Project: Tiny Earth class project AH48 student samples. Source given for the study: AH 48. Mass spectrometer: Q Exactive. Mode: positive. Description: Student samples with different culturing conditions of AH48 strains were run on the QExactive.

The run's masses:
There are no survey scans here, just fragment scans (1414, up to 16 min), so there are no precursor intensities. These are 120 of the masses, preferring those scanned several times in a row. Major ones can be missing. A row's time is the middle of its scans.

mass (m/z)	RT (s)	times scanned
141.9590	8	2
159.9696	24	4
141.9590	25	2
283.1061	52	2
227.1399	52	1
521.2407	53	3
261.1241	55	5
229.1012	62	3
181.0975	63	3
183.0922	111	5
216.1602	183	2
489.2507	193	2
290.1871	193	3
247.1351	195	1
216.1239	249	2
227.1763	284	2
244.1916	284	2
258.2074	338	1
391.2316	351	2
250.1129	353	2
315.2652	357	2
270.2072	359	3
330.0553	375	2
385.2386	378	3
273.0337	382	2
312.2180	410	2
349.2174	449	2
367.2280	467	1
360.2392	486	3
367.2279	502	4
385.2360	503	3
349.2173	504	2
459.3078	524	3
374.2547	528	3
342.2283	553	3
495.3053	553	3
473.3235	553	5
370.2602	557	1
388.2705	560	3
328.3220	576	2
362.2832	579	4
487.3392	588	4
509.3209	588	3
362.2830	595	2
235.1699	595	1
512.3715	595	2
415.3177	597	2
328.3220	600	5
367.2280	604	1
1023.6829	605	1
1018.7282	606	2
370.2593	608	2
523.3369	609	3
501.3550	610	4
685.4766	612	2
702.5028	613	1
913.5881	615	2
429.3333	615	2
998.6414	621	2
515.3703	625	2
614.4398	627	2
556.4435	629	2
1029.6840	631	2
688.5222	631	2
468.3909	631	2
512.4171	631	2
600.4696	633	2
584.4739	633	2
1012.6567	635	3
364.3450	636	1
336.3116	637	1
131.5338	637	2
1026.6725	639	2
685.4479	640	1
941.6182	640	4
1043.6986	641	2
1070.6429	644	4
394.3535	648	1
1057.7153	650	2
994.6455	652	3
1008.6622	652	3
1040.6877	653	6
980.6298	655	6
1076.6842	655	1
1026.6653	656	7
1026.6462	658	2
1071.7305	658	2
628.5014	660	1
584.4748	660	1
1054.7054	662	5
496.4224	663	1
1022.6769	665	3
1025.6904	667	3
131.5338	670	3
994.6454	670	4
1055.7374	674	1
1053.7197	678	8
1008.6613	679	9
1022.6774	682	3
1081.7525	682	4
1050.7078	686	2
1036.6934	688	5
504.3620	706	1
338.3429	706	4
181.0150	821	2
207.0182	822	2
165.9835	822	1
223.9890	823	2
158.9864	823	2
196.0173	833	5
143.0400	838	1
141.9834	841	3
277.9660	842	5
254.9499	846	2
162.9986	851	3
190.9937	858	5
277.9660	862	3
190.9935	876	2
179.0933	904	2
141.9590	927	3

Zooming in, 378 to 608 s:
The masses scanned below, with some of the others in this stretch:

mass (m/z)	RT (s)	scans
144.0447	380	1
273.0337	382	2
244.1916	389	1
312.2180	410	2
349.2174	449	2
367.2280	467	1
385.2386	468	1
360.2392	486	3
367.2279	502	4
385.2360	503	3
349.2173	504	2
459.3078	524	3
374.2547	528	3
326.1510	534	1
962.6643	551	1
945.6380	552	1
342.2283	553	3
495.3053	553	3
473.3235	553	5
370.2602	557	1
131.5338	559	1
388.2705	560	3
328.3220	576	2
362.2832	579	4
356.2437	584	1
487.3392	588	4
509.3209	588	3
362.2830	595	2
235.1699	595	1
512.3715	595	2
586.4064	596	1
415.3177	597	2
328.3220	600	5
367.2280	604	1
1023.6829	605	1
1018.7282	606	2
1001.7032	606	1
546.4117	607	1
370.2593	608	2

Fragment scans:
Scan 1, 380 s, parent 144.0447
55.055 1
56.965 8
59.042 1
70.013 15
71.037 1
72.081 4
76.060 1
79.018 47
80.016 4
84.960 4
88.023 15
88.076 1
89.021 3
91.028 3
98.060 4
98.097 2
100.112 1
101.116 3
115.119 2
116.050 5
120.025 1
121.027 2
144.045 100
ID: Tentative composition C9H6NO+. The call may need more than this one scan. Estimated probability 0.82.
Peak assignments:
- 79.018 C5H3O+ (loss of C4H3N)
- 116.050 C8H6N+ (loss of CO)
- 144.045 C9H6NO+ (precursor)

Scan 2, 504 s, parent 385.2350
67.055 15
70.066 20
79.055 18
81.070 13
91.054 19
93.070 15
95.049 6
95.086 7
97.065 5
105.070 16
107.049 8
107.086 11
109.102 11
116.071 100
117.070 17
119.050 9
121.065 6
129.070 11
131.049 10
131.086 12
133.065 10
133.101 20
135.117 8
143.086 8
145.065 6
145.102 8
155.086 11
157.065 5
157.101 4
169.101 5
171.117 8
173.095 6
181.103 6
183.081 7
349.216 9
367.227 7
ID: Formula candidates: C19H33N2O6+ 0.89. Top candidate: [M+H]+ of C19H32N2O6. If C19H33N2O6+: assigned ions: 183.081 C13H11O+, 181.103 C14H13+, 171.117 C13H15+, 169.101 C13H13+, 157.101 C12H13+, 157.065 C11H9O+, 155.086 C12H11+, 145.102 C11H13+, 145.065 C10H9O+, 143.086 C11H11+, 135.117 C10H15+, 133.101 C10H13+, 133.065 C9H9O+, 131.086 C10H11+, 131.049 C9H7O+, 129.070 C10H9+, 121.065 C8H9O+, 119.050 C8H7O+, 117.070 C9H9+, 116.071 C5H10NO2+, 109.102 C8H13+, 107.086 C8H11+, 107.049 C7H7O+, 105.070 C8H9+, 97.065 C6H9O+, 95.086 C7H11+, 95.049 C6H7O+, 93.070 C7H9+, 91.054 C7H7+, 81.070 C6H9+, 79.055 C6H7+, 70.066 C4H8N+, 67.055 C5H7+.

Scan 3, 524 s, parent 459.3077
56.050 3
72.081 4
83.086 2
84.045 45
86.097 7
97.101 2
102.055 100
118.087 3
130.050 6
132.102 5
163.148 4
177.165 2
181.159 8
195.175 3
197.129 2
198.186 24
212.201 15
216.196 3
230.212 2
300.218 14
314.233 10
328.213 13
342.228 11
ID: Ion C23H43N2O7+, likely [M+H]+ of C23H42N2O7; structure open. Estimated probability 0.99.
Peak assignments:
- 72.081 C4H10N+
- 84.045 C4H6NO+
- 86.097 C5H12N+
- 102.055 C4H8NO2+
- 130.050 C5H8NO3+
- 132.102 C6H14NO2+
- 181.159 C12H21O+
- 198.186 C12H24NO+
- 212.201 C13H26NO+
- 300.218 C16H30NO4+
- 314.233 C17H32NO4+
- 328.213 C17H30NO5+
- 342.228 C18H32NO5+

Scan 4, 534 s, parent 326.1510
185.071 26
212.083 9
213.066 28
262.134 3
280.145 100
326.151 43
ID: Ion C18H20N3O3+, likely [M+H]+ of C18H19N3O3; structure open. Estimated probability 1.00.
Candidates for C18H19N3O3 [M+H]+, with the chance of each:
- CCC(C)C(NC(=O)c1cc2c(cn1)[nH]c1ccccc12)C(=O)O (0.05)
- CC(C)CC(NC(=O)c1nccc2c1[nH]c1ccccc12)C(=O)O (in silico) (0.04)
- CC(C)CC(NC(=O)c1cc2c(cn1)[nH]c1ccccc12)C(=O)O (0.03)
- something else (0.88)
Peak assignments:
- 185.071 C11H9N2O+
- 212.083 C12H10N3O+
- 213.066 C12H9N2O2+
- 280.145 C17H18N3O+ (loss of CH2O2)
- 326.151 C18H20N3O3+ (precursor)

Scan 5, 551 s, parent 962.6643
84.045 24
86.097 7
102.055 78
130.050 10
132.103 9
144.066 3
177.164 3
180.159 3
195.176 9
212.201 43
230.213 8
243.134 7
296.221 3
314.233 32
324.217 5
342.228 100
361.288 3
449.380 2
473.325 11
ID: Ion C48H92N5O14+, likely [2M+NH4]+ of C24H44N2O7; structure open. Estimated probability 0.86. Class: Carboxylic acids and derivatives. This ion alone may not settle the call.
Peak assignments:
- 84.045 C4H6NO+
- 86.097 C5H12N+
- 102.055 C4H8NO2+
- 130.050 C5H8NO3+
- 132.103 C6H14NO2+
- 195.176 C13H23O+
- 212.201 C13H26NO+
- 230.213 C13H28NO2+
- 243.134 C11H19N2O4+
- 314.233 C17H32NO4+
- 324.217 C18H30NO4+
- 342.228 C18H32NO5+
- 473.325 C27H43N3O4+•

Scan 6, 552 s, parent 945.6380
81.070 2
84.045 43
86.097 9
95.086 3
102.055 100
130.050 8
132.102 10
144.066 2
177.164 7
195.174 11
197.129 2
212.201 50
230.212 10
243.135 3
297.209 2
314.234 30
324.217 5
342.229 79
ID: Elutes with scan 5, and the two masses fit one molecule, C24H44N2O7, as [2M+NH4]+ there and [2M+H]+ here. The ion is then C48H89N4O14+.
Peak assignments:
- 84.045 C4H6NO+
- 86.097 C5H12N+
- 102.055 C4H8NO2+
- 130.050 C5H8NO3+
- 132.102 C6H14NO2+
- 177.164 C13H21+
- 195.174 C13H23O+
- 212.201 C13H26NO+
- 230.212 C13H28NO2+
- 314.234 C17H32NO4+
- 324.217 C18H30NO4+
- 342.229 C18H32NO5+

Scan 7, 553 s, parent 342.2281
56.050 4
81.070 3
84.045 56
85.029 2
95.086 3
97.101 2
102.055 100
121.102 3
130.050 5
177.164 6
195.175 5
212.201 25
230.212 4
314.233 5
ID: Composition C18H32NO5+; not identified further. Estimated probability 1.00.
Peak assignments:
- 56.050 C3H6N+
- 84.045 C4H6NO+
- 102.055 C4H8NO2+
- 130.050 C5H8NO3+
- 177.164 C13H21+
- 195.175 C13H23O+
- 212.201 C13H26NO+
- 314.233 C17H32NO4+ (loss of CO)

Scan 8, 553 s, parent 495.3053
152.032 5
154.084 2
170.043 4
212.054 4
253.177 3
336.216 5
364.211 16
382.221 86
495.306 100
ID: Ion C24H44N2NaO7+, likely [M+Na]+ of C24H44N2O7; structure open. This ion alone may not settle the call. Estimated probability 0.93.
Peak assignments:
- 152.032 C5H7NNaO3+
- 170.043 C5H9NNaO4+
- 212.054 C7H11NNaO5+
- 336.216 C17H31NNaO4+
- 364.211 C18H31NNaO5+
- 382.221 C18H33NNaO6+
- 495.306 C24H44N2NaO7+ (precursor)

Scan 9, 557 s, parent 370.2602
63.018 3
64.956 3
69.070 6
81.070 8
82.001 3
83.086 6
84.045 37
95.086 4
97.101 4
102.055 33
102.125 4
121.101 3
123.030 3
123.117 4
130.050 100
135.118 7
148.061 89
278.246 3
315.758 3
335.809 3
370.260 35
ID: Composition C20H36NO5+; not identified further. Estimated probability 1.00.
Peak assignments:
- 69.070 C5H9+
- 81.070 C6H9+
- 83.086 C6H11+
- 84.045 C4H6NO+
- 97.101 C7H13+
- 102.055 C4H8NO2+
- 130.050 C5H8NO3+
- 135.118 C10H15+
- 148.061 C5H10NO4+
- 370.260 C20H36NO5+ (precursor)

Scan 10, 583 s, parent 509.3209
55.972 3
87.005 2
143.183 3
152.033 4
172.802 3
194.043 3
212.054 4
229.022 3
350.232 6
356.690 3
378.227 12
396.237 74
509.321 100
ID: Ion C25H46N2NaO7+, likely [M+Na]+ of C25H46N2O7; structure open. Estimated probability 0.97.
Candidates for C25H46N2O7 [M+Na]+, with the chance of each:
- Gageotetrin A, CCC(C)CCCCCCCC(O)CC(=O)NC(CCC(=O)O)C(=O)NC(CC(C)C)C(=O)O (0.14)
- CCCCCCCCCCCC(O)CC(=O)NC(CCC(=O)O)C(=O)NC(C(=O)O)C(C)CC (in silico) (0.09)
- CCCCCCCCCCCC(O)CC(=O)NC(CCC(=O)O)C(=O)NC(CC(C)C)C(=O)O (in silico) (0.05)
- something else (0.72)
Peak assignments:
- 152.033 C5H7NNaO3+
- 194.043 C7H9NNaO4+
- 212.054 C7H11NNaO5+
- 350.232 C18H33NNaO4+
- 378.227 C19H33NNaO5+
- 396.237 C19H35NNaO6+
- 509.321 C25H46N2NaO7+ (precursor)

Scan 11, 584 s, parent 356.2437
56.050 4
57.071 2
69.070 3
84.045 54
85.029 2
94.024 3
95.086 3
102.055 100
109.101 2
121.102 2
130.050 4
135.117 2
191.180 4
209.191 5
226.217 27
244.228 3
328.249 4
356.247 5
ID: Composition C19H34NO5+; not identified further. Estimated probability 1.00.
Peak assignments:
- 84.045 C4H6NO+
- 102.055 C4H8NO2+
- 191.180 C14H23+
- 209.191 C14H25O+
- 226.217 C14H28NO+
- 328.249 C18H34NO4+ (loss of CO)
- 356.247 C19H34NO5+ (precursor)

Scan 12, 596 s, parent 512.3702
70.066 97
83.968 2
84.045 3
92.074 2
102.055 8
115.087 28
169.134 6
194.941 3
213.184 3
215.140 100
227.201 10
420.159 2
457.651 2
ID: Tentative composition C27H50N3O6+. Estimated probability 0.76.
Peak assignments:
- 70.066 C4H8N+
- 102.055 C4H8NO2+
- 115.087 C5H11N2O+
- 169.134 C9H17N2O+
- 215.140 C10H19N2O3+
- 227.201 C14H27O2+

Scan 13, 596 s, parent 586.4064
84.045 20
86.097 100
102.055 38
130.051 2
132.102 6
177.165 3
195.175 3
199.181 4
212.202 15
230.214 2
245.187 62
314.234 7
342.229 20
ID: Ion C30H56N3O8+, likely [M+H]+ of C30H55N3O8; structure open. Estimated probability 0.99.
Peak assignments:
- 84.045 C4H6NO+
- 86.097 C5H12N+
- 102.055 C4H8NO2+
- 132.102 C6H14NO2+
- 212.202 C13H26NO+
- 245.187 C12H25N2O3+
- 314.234 C17H32NO4+
- 342.229 C18H32NO5+

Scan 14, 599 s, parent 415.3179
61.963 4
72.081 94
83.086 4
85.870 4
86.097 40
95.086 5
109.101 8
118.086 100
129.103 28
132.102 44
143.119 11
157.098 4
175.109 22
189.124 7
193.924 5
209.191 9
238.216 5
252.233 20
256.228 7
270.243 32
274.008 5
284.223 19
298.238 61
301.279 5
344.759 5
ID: Ion C22H43N2O5+, likely [M+H]+ of C22H42N2O5; structure open. Estimated probability 0.98. Class: Carboxylic acids and derivatives.
Candidates for C22H42N2O5 [M+H]+, with the chance of each:
- CCCCCCCCCCCC(O)CC(=O)NC(C)C(=O)NC(C(=O)O)C(C)C (in silico) (0.18)
- something else (0.82)
Peak assignments:
- 72.081 C4H10N+
- 83.086 C6H11+
- 86.097 C5H12N+
- 95.086 C7H11+
- 109.101 C8H13+
- 118.086 C5H12NO2+
- 129.103 C6H13N2O+
- 132.102 C6H14NO2+
- 143.119 C7H15N2O+
- 157.098 C7H13N2O2+
- 175.109 C7H15N2O3+
- 189.124 C8H17N2O3+
- 209.191 C14H25O+
- 238.216 C15H28NO+
- 252.233 C16H30NO+
- 256.228 C15H30NO2+
- 270.243 C16H32NO2+
- 284.223 C16H30NO3+
- 298.238 C17H32NO3+

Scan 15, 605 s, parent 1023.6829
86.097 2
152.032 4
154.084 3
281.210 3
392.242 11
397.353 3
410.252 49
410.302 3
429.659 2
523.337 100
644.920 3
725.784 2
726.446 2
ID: Composition C52H96N4NaO14+; not identified further. This ion alone may not settle the call. Some main peaks are unassigned, so the spectrum may be mixed.

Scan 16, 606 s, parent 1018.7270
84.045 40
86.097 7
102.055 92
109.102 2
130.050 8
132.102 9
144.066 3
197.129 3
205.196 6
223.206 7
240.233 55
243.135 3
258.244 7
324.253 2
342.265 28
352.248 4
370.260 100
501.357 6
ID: Ion C52H100N5O14+, likely [2M+NH4]+ of C26H48N2O7; structure open. This ion alone may not settle the call. Estimated probability 0.84.
Peak assignments:
- 84.045 C4H6NO+
- 86.097 C5H12N+
- 102.055 C4H8NO2+
- 130.050 C5H8NO3+
- 132.102 C6H14NO2+
- 205.196 C15H25+
- 223.206 C15H27O+
- 240.233 C15H30NO+
- 258.244 C15H32NO2+
- 352.248 C20H34NO4+

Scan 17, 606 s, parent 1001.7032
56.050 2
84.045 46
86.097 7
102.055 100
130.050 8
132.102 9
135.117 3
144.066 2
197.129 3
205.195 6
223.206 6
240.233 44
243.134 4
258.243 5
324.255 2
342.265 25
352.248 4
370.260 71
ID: Appears at about the same time as scan 16, and the two masses fit one molecule, C26H48N2O7, as [2M+NH4]+ there and [2M+H]+ here. That would make the ion C52H97N4O14+.
Peak assignments:
- 84.045 C4H6NO+
- 86.097 C5H12N+
- 102.055 C4H8NO2+
- 130.050 C5H8NO3+
- 132.102 C6H14NO2+
- 205.195 C15H25+
- 223.206 C15H27O+
- 240.233 C15H30NO+
- 258.243 C15H32NO2+
- 342.265 C19H36NO4+
- 370.260 C20H36NO5+

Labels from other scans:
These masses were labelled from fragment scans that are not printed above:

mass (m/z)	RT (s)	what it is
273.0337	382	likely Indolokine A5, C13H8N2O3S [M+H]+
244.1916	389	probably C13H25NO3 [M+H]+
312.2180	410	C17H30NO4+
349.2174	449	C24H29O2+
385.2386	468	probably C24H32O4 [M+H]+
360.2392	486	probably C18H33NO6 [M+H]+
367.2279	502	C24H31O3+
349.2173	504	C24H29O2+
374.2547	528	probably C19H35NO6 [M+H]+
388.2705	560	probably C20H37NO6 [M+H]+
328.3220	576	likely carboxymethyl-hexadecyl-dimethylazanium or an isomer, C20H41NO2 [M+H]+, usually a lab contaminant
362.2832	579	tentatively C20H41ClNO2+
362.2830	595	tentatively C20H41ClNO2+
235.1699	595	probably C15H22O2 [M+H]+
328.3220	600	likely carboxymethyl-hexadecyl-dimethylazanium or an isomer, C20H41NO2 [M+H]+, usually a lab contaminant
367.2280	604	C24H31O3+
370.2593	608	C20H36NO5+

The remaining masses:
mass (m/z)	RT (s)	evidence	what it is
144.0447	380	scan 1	tentatively C9H6NO+
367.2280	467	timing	probably [M+H-H2O]+ of the molecule that gives 385.2386 (C24H32O4)
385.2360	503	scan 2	unassigned
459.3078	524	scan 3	probably C23H42N2O7 [M+H]+
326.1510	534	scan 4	probably C18H19N3O3 [M+H]+
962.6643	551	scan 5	probably C24H44N2O7 [2M+NH4]+
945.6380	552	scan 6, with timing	probably [2M+H]+ of the molecule that gives 962.6643 (C24H44N2O7)
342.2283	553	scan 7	C18H32NO5+
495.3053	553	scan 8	probably C24H44N2O7 [M+Na]+
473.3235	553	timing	probably [M+H]+ of the molecule that gives 495.3053 (C24H44N2O7)
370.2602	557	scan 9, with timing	probably [M+H-H2O]+ of the molecule that gives 388.2705 (C20H37NO6)
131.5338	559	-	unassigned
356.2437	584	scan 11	C19H34NO5+
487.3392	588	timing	probably [M+H]+ of the molecule that gives 509.3209 (C25H46N2O7)
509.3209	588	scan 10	probably C25H46N2O7 [M+Na]+
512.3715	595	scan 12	tentatively C27H50N3O6+
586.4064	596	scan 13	probably C30H55N3O8 [M+H]+
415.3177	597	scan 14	probably C22H42N2O5 [M+H]+
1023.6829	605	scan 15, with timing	probably [2M+Na]+ of the molecule that gives 1001.7032 (C26H48N2O7)
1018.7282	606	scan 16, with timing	probably [2M+NH4]+ of the molecule that gives 1001.7032 (C26H48N2O7)
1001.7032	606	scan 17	probably C26H48N2O7 [2M+H]+
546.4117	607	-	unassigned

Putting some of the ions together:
- At 468 s, 2 masses probably come from one molecule, C24H32O4: 385.2386 [M+H]+ and 367.2280 [M+H-H2O]+.
- At 551 s, 2 masses probably come from one molecule, C24H44N2O7: 962.6643 [2M+NH4]+ and 945.6380 [2M+H]+.
- At 553 s, 2 masses probably come from one molecule, C24H44N2O7: 495.3053 [M+Na]+ and 473.3235 [M+H]+.
- At 560 s, 2 masses probably come from one molecule, C20H37NO6: 388.2705 [M+H]+ and 370.2602 [M+H-H2O]+.
- At 588 s, 2 masses probably come from one molecule, C25H46N2O7: 509.3209 [M+Na]+ and 487.3392 [M+H]+.
- At 606 s, 3 masses probably come from one molecule, C26H48N2O7: 1001.7032 [2M+H]+, 1023.6829 [2M+Na]+ and 1018.7282 [2M+NH4]+.